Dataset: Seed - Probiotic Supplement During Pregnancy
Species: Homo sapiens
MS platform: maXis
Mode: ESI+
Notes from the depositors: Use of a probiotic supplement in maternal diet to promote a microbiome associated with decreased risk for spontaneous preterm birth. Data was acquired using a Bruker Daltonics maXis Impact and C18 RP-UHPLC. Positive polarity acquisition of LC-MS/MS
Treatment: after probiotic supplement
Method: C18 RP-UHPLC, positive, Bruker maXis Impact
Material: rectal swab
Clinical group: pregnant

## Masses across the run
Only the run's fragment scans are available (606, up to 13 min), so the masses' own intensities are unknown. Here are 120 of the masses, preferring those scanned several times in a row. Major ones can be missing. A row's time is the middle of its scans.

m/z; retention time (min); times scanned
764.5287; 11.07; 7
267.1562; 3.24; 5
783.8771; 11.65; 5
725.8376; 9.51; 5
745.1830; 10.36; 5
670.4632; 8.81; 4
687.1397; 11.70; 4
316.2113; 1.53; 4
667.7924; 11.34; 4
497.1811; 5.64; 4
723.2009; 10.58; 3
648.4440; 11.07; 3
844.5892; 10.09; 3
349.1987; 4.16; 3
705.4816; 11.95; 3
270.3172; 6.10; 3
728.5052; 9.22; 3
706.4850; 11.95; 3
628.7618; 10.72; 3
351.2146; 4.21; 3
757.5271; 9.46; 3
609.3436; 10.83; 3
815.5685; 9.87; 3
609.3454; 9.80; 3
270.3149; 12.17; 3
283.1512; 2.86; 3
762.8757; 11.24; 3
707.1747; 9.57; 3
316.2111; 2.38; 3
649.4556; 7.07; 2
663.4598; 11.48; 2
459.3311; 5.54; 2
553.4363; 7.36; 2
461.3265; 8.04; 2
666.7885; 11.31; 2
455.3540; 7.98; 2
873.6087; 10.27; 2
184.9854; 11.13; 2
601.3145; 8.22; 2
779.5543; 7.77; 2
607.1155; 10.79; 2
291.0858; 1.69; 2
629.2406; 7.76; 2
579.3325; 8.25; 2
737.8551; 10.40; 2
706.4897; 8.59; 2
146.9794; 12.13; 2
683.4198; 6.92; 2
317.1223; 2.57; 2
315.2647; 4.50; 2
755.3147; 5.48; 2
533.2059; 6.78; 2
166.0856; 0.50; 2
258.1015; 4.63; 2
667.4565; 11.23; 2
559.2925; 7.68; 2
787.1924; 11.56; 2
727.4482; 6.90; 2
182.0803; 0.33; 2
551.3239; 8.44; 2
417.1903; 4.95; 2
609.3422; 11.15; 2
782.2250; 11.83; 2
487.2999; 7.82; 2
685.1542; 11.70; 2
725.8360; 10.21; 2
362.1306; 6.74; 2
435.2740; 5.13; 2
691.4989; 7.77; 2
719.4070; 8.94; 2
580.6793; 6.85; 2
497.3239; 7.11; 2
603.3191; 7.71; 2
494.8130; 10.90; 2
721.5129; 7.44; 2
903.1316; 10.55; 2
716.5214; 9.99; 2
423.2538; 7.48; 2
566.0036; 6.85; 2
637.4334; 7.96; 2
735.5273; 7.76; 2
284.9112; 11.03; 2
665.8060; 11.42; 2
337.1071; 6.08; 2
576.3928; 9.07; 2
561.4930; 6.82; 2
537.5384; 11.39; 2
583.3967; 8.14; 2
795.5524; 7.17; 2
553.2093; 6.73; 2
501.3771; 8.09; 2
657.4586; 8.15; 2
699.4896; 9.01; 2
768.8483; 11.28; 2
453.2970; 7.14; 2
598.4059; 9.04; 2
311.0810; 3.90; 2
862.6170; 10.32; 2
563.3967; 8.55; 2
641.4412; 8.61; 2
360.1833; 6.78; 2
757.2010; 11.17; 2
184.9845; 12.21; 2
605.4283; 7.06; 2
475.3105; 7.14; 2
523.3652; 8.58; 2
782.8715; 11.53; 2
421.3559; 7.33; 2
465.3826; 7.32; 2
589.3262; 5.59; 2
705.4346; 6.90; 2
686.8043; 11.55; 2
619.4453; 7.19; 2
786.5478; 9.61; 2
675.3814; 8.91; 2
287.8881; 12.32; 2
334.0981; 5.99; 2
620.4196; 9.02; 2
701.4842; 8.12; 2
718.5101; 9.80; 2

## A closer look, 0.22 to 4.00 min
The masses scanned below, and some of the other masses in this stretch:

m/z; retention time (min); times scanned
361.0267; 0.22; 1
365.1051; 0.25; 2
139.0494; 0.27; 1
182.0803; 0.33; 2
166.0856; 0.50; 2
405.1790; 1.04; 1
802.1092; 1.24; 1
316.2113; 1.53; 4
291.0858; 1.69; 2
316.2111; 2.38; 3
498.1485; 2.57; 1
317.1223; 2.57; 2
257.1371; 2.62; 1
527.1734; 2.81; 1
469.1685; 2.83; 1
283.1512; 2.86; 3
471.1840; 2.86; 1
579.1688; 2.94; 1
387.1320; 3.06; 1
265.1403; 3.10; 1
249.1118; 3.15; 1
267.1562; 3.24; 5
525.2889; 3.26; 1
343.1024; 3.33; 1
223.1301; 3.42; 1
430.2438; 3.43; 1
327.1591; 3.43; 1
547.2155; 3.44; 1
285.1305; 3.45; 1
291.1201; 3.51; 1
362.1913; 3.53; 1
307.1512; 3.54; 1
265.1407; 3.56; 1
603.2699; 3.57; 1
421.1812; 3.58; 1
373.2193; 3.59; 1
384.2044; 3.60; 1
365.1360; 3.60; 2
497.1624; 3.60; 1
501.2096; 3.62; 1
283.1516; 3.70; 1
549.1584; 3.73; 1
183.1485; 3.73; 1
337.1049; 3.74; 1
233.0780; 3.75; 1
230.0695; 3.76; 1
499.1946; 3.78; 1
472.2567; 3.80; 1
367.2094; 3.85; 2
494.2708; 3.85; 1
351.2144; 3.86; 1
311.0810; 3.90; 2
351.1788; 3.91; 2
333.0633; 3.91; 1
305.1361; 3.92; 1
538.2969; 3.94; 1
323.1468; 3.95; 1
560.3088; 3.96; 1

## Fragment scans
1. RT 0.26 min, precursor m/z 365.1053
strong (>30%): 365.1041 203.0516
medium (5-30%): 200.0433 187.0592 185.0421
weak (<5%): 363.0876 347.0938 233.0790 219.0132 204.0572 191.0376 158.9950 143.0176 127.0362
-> Likely formula C12H22O11 ([M+Na]+, ion C12H22NaO11+). Estimated probability 0.90.
Assigned peaks: 127.0362: C4H8NaO3+; 185.0421: C6H10NaO5+; 203.0516: C6H12NaO6+; 219.0132: C5H8NaO8+; 347.0938: C12H20NaO10+ (loss of H2O); 365.1041: C12H22NaO11+ (precursor)

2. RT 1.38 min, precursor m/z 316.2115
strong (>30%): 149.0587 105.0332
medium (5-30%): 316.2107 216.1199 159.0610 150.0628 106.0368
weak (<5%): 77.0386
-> The ion is C16H30NO5+. A better scan would help confirm this. Estimated probability 0.95.
Assigned peaks: 77.0386: C6H5+; 105.0332: C7H5O+; 149.0587: C9H9O2+; 316.2107: C16H30NO5+ (precursor)

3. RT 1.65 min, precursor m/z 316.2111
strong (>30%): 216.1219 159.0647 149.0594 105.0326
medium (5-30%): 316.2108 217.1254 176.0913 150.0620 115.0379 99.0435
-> Tentatively COC(=O)CCC(=O)OCCN1C(C)(C)CC(O)CC1(C)C or a related isomer (C16H29NO5, [M+H]+). Estimated probability 0.52.
Assigned peaks: 99.0435: C5H7O2+; 105.0326: C7H5O+; 115.0379: C5H7O3+; 149.0594: C9H9O2+; 159.0647: C7H11O4+; 176.0913: C7H14NO4+; 216.1219: C10H18NO4+; 316.2108: C16H30NO5+ (precursor)
Chance of each structure for C16H29NO5 [M+H]+: 0.41 COC(=O)CCC(=O)OCCN1C(C)(C)CC(O)CC1(C)C; 0.07 C=C(CC(=O)OC)OOCCN1C(C)(C)CC(O)CC1(C)C; 0.05 COC(=O)CCC(=O)OCCN1C(C)(C)CCC(O)C1(C)C; 0.47 other

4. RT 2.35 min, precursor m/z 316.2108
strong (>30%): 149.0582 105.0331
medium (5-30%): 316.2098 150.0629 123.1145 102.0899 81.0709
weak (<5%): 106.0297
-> Tentatively the lipid CAR 9:1;O (C16H29NO5, [M+H]+). A better scan would help confirm this. Estimated probability 0.58.
Assigned peaks: 81.0709: C6H9+; 102.0899: C5H12NO+; 105.0331: C7H5O+; 106.0297: C6H4NO+; 149.0582: C9H9O2+; 316.2098: C16H30NO5+ (precursor)

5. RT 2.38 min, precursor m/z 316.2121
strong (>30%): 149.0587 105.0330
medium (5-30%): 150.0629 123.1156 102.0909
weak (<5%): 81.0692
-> Tentatively the lipid CAR 9:1;O (C16H29NO5, [M+H]+). A better scan would help confirm this. Estimated probability 0.59.
Assigned peaks: 81.0692: C6H9+; 102.0909: C5H12NO+; 105.0330: C7H5O+; 123.1156: C9H15+; 149.0587: C9H9O2+

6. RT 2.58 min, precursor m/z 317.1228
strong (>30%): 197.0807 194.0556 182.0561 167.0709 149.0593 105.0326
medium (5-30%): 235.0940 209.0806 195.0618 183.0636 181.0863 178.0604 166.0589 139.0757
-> Likely formula C14H20O8 ([M+H]+, ion C14H21O8+). A better scan would help confirm this. Estimated probability 0.77.
Assigned peaks: 105.0326: C7H5O+; 139.0757: C8H11O2+; 149.0593: C9H9O2+; 167.0709: C9H11O3+; 181.0863: C10H13O3+; 183.0636: C9H11O4+; 197.0807: C10H13O4+; 209.0806: C11H13O4+

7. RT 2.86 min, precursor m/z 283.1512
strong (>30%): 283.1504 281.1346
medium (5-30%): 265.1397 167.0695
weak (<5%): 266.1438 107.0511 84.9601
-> Best ion formula, uncertain: C13H24NaO5+. Estimated probability 0.71.
Assigned peaks: 107.0511: C7H7O+; 167.0695: C7H12NaO3+; 265.1397: C13H22NaO4+ (loss of H2O); 283.1504: C13H24NaO5+ (precursor)

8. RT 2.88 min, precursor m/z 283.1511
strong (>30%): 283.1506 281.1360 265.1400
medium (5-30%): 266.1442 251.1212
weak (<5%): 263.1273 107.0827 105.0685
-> Best ion formula, uncertain: C13H24NaO5+.

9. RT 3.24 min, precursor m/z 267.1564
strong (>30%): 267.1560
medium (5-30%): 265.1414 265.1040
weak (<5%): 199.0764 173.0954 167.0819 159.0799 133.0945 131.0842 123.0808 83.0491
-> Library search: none. Formula: undetermined.

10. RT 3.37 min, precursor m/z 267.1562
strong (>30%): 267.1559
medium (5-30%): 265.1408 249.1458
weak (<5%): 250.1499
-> Tentatively Brassylic acid, O=C(O)CCCCCCCCCCCC(=O)O or a related isomer (C13H24O4, [M+Na]+). Estimated probability 0.54.
Assigned peaks: 249.1458: C13H22NaO3+ (loss of H2O); 267.1559: C13H24NaO4+ (precursor)
Chance of each structure for C13H24O4 [M+Na]+: 0.41 Brassylic acid, O=C(O)CCCCCCCCCCCC(=O)O; 0.03 7-Megastigmene-3,5,6,9-tetraol, CC(O)C=CC1(O)C(C)(C)CC(O)CC1(C)O; 0.56 other

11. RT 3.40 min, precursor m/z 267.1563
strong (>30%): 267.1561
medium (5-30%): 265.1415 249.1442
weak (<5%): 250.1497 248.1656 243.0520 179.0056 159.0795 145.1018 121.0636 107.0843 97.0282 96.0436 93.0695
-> Tentatively Brassylic acid, O=C(O)CCCCCCCCCCCC(=O)O or a related isomer (C13H24O4, [M+Na]+). Estimated probability 0.53.
Assigned peaks: 97.0282: C5H5O2+; 145.1018: C11H13+; 249.1442: C13H22NaO3+ (loss of H2O); 267.1561: C13H24NaO4+ (precursor)
Chance of each structure for C13H24O4 [M+Na]+: 0.39 Brassylic acid, O=C(O)CCCCCCCCCCCC(=O)O; 0.03 7-Megastigmene-3,5,6,9-tetraol, CC(O)C=CC1(O)C(C)(C)CC(O)CC1(C)O; 0.58 other

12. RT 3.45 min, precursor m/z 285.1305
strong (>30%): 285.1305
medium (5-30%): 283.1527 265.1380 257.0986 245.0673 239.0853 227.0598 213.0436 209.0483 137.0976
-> Best ion formula, uncertain: C14H21O6+. A better scan would help confirm this.

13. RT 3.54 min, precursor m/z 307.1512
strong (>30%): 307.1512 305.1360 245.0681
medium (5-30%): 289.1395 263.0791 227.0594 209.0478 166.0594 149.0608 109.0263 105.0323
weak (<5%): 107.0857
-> Best ion formula, uncertain: C15H24NaO5+. A better scan would help confirm this.

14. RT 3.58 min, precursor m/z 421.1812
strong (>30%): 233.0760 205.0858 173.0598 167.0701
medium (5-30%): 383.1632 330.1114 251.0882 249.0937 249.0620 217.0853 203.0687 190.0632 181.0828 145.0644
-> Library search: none. Candidate ion formulas, none certain: C21H29N2O5S+ 0.11.

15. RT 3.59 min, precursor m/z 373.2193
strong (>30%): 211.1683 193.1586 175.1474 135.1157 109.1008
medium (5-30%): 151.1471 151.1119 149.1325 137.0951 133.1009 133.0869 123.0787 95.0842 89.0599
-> Likely formula C19H32O7 ([M+H]+, ion C19H33O7+). Estimated probability 0.96.
Assigned peaks: 89.0599: C4H9O2+; 95.0842: C7H11+; 109.1008: C8H13+; 123.0787: C8H11O+; 133.0869: C6H13O3+; 133.1009: C10H13+; 135.1157: C10H15+; 137.0951: C9H13O+; 149.1325: C11H17+; 151.1119: C10H15O+; 151.1471: C11H19+; 175.1474: C13H19+; 193.1586: C13H21O+; 211.1683: C13H23O2+
Chance of each structure for C19H32O7 [M+H]+: 0.12 CC1=CC(=O)CC(C)(C)C1CCC(C)OC1OC(CO)C(O)C(O)C1O; 0.88 other

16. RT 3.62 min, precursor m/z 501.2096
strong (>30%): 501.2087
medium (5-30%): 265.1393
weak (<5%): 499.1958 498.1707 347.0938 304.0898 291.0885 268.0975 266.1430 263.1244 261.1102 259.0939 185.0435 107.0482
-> Tentatively OCC1OC(OC(CCc2ccc(O)cc2)CC(O)CCc2ccc(O)cc2)C(O)C(O)C1O or a related isomer (C25H34O9, [M+Na]+). Another ion of the same compound would help confirm this. Estimated probability 0.55.
Assigned peaks: 263.1244: C13H20NaO4+; 265.1393: C13H22NaO4+; 291.0885: C15H15O6+; 501.2087: C25H34NaO9+ (precursor)

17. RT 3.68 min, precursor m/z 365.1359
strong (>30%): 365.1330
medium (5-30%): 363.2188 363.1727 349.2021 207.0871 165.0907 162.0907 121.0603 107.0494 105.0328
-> Best ion formula, uncertain: C20H22NaO5+. Another ion of the same compound would help confirm this.

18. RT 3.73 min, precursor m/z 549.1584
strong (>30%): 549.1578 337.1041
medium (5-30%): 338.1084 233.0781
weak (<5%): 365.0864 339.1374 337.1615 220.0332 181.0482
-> Tentatively COc1cc(C(=O)OCC2OC(Oc3cc(OC)c(OC)c(OC)c3)C(O)C(O)C2O)cc(OC)c1O or a related isomer (C24H30O13, [M+Na]+). Another ion of the same compound would help confirm this. Estimated probability 0.52.
Assigned peaks: 233.0781: C11H14NaO4+; 337.1041: C18H18NaO5+; 549.1578: C24H30NaO13+ (precursor)

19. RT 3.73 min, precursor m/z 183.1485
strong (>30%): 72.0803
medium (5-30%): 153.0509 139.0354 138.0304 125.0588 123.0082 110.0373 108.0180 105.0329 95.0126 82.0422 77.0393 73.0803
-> Best ion formula, uncertain: C10H19N2O+. A better scan would help confirm this. Some main peaks are unassigned, so the spectrum may be mixed.

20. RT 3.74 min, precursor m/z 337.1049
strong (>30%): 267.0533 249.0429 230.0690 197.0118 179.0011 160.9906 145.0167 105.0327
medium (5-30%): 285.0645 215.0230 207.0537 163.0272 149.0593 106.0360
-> Best ion formula, uncertain: C18H18NaO5+. This spectrum alone may not be enough to confirm it. Some main peaks are unassigned, so the spectrum may be mixed.

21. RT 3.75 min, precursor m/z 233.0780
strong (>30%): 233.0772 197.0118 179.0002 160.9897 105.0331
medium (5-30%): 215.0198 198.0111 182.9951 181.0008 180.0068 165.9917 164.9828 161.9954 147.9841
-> The ion is C11H14NaO4+. Some main peaks are unassigned, so the spectrum may be mixed.

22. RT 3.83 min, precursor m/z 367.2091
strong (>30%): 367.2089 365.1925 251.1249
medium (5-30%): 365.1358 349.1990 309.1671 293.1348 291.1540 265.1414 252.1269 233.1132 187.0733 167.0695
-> Best ion formula, uncertain: C18H32NaO6+. Estimated probability 0.51.
Assigned peaks: 233.1132: C12H18NaO3+; 251.1249: C12H20NaO4+; 291.1540: C15H24NaO4+ (loss of C3H8O2); 293.1348: C14H22NaO5+ (loss of C4H10O); 349.1990: C18H30NaO5+ (loss of H2O); 367.2089: C18H32NaO6+ (precursor)

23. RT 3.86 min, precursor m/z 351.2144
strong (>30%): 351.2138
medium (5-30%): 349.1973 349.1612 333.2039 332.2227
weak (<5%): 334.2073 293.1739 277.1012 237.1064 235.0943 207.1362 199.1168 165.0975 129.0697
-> Best ion formula, uncertain: C18H32NaO5+. A better scan would help confirm this.

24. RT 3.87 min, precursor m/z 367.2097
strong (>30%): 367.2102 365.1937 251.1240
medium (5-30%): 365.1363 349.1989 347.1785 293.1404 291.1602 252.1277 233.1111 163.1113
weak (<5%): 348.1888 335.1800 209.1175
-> Best ion formula, uncertain: C18H32NaO6+.

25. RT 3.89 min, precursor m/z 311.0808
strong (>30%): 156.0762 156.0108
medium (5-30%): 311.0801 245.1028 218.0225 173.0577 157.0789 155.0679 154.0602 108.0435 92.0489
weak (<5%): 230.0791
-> Likely Sulfadimethoxine, COc1cc(NS(=O)(=O)c2ccc(N)cc2)nc(OC)n1 (C12H14N4O4S, [M+H]+). Estimated probability 0.79. Class: Benzene and substituted derivatives.
Assigned peaks: 92.0489: C6H6N+; 108.0435: C6H6NO+; 154.0602: C6H8N3O2+; 156.0108: C6H6NO2S+; 156.0762: C6H10N3O2+; 173.0577: C6H9N2O4+; 245.1028: C12H13N4O2+ (loss of H2O2S); 311.0801: C12H15N4O4S+ (precursor)
Chance of each structure for C12H14N4O4S [M+H]+: 0.79 Sulfadimethoxine, COc1cc(NS(=O)(=O)c2ccc(N)cc2)nc(OC)n1; 0.09 sulphamoprine, COc1cc(OC)nc(NS(=O)(=O)c2ccc(N)cc2)n1; 0.05 Sulfadoxine, COc1ncnc(NS(=O)(=O)c2ccc(N)cc2)c1OC; 0.07 other

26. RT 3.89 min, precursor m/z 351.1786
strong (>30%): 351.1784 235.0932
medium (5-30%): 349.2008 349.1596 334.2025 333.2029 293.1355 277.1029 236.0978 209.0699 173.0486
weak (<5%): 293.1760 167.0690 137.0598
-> Best ion formula, uncertain: C17H28NaO6+. Estimated probability 0.50.
Assigned peaks: 137.0598: C8H9O2+; 235.0932: C11H16NaO4+; 277.1029: C13H18NaO5+ (loss of C4H10O); 351.1784: C17H28NaO6+ (precursor)

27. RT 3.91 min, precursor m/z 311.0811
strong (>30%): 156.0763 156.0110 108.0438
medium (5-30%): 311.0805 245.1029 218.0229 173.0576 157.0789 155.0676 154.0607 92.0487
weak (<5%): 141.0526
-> Likely Sulfadimethoxine, COc1cc(NS(=O)(=O)c2ccc(N)cc2)nc(OC)n1 (C12H14N4O4S, [M+H]+). Estimated probability 0.79.
Assigned peaks: 92.0487: C6H6N+; 108.0438: C6H6NO+; 154.0607: C6H8N3O2+; 156.0110: C6H6NO2S+; 156.0763: C6H10N3O2+; 173.0576: C6H9N2O4+; 218.0229: C6H8N3O4S+ (loss of C6H7N); 245.1029: C12H13N4O2+ (loss of H2O2S); 311.0805: C12H15N4O4S+ (precursor)
Chance of each structure for C12H14N4O4S [M+H]+: 0.79 Sulfadimethoxine, COc1cc(NS(=O)(=O)c2ccc(N)cc2)nc(OC)n1; 0.09 sulphamoprine, COc1cc(OC)nc(NS(=O)(=O)c2ccc(N)cc2)n1; 0.05 Sulfadoxine, COc1ncnc(NS(=O)(=O)c2ccc(N)cc2)c1OC; 0.07 other

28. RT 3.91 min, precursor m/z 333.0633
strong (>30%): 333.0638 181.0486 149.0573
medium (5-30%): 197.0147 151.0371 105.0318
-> Comes out with scan 25, and together they fit one molecule, C12H14N4O4S, as [M+H]+ there and [M+Na]+ here. Tentatively Sulfadimethoxine, COc1cc(NS(=O)(=O)c2ccc(N)cc2)nc(OC)n1 (C12H14N4O4S, [M+Na]+). Another ion of the same compound would help confirm this. Estimated probability 0.57.
Assigned peaks: 151.0371: C6H8NaO3+; 333.0638: C12H14N4NaO4S+ (precursor)

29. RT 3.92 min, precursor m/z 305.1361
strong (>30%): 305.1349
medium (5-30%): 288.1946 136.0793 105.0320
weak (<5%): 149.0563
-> Best ion formula, uncertain: C15H22NaO5+.

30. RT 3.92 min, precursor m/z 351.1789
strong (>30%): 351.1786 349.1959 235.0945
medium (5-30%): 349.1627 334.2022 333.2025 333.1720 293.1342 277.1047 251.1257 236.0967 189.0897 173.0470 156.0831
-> Best ion formula, uncertain: C17H28NaO6+. Estimated probability 0.50.
Assigned peaks: 235.0945: C11H16NaO4+; 277.1047: C13H18NaO5+ (loss of C4H10O); 293.1342: C14H22NaO5+ (loss of C3H6O); 351.1786: C17H28NaO6+ (precursor)

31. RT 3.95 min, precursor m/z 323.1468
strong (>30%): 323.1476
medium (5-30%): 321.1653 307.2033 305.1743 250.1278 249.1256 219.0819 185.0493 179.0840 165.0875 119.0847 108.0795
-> Best ion formula, uncertain: C15H24NaO6+. Another ion of the same compound would help confirm this.

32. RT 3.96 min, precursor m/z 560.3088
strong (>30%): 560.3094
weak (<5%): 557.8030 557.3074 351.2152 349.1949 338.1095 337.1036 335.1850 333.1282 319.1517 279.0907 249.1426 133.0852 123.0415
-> Best ion formula, uncertain: C27H46NO11+. A better scan would help confirm this. Estimated probability 0.79.
Assigned peaks: 133.0852: C6H13O3+; 335.1850: C19H27O5+; 351.2152: C20H31O5+; 560.3094: C27H46NO11+ (precursor)

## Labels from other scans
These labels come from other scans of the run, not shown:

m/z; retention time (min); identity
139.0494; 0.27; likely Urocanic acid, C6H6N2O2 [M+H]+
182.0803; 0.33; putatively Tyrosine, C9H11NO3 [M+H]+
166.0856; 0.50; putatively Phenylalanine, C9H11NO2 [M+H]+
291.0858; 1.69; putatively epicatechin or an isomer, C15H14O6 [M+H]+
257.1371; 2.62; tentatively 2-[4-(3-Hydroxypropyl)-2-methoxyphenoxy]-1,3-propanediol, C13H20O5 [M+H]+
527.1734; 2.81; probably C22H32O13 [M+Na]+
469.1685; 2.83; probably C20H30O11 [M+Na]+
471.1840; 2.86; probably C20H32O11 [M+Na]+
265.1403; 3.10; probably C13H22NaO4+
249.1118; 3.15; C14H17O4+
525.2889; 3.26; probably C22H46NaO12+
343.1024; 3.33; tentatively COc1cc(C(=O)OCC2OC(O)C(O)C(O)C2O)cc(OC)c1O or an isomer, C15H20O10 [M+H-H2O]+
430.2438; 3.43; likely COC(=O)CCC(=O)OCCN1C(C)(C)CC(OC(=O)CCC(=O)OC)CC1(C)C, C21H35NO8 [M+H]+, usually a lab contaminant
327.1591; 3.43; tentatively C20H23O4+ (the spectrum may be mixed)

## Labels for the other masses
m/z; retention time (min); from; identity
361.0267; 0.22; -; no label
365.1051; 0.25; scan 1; probably C12H22O11 [M+Na]+
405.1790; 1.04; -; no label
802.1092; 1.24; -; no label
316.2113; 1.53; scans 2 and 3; tentatively COC(=O)CCC(=O)OCCN1C(C)(C)CC(O)CC1(C)C or an isomer, C16H29NO5 [M+H]+, usually a lab contaminant
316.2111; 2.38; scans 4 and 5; tentatively CAR 9:1;O, C16H29NO5 [M+H]+
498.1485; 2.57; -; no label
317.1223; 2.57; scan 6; probably C14H20O8 [M+H]+
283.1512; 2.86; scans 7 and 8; tentatively C13H24NaO5+
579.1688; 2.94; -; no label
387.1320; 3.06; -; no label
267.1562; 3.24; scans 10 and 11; tentatively Brassylic acid or an isomer, C13H24O4 [M+Na]+, usually a lab contaminant
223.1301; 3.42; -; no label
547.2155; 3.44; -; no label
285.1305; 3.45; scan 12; tentatively C14H21O6+
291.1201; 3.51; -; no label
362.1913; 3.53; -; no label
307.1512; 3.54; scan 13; tentatively C15H24NaO5+
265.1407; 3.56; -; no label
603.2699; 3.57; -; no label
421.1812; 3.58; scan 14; no label
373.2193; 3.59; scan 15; probably C19H32O7 [M+H]+
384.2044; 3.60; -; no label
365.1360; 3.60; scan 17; tentatively C20H22NaO5+
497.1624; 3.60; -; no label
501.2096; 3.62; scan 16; tentatively OCC1OC(OC(CCc2ccc(O)cc2)CC(O)CCc2ccc(O)cc2)C(O)C(O)C1O or an isomer, C25H34O9 [M+Na]+
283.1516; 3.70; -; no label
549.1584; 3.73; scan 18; tentatively COc1cc(C(=O)OCC2OC(Oc3cc(OC)c(OC)c(OC)c3)C(O)C(O)C2O)cc(OC)c1O or an isomer, C24H30O13 [M+Na]+
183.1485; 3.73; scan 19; tentatively C10H19N2O+ (the spectrum may be mixed)
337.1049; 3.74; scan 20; tentatively C18H18NaO5+ (the spectrum may be mixed)
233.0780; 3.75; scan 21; probably C11H14NaO4+ (the spectrum may be mixed)
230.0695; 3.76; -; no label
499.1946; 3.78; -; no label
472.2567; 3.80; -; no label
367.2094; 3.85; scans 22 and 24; tentatively C18H32NaO6+
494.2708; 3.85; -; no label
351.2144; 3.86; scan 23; tentatively C18H32NaO5+
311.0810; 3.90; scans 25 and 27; likely Sulfadimethoxine, C12H14N4O4S [M+H]+, often an added standard
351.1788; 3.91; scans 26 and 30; tentatively C17H28NaO6+
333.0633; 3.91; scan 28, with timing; probably [M+Na]+ of the molecule that gives 311.0810 (likely Sulfadimethoxine), often an added standard
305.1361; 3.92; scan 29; tentatively C15H22NaO5+
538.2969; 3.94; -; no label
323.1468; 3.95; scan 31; tentatively C15H24NaO6+
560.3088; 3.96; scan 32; tentatively C27H46NO11+

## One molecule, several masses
- At 3.90 min, 2 masses probably come from one molecule, likely Sulfadimethoxine (C12H14N4O4S), often an added standard: 311.0810 [M+H]+ and 333.0633 [M+Na]+.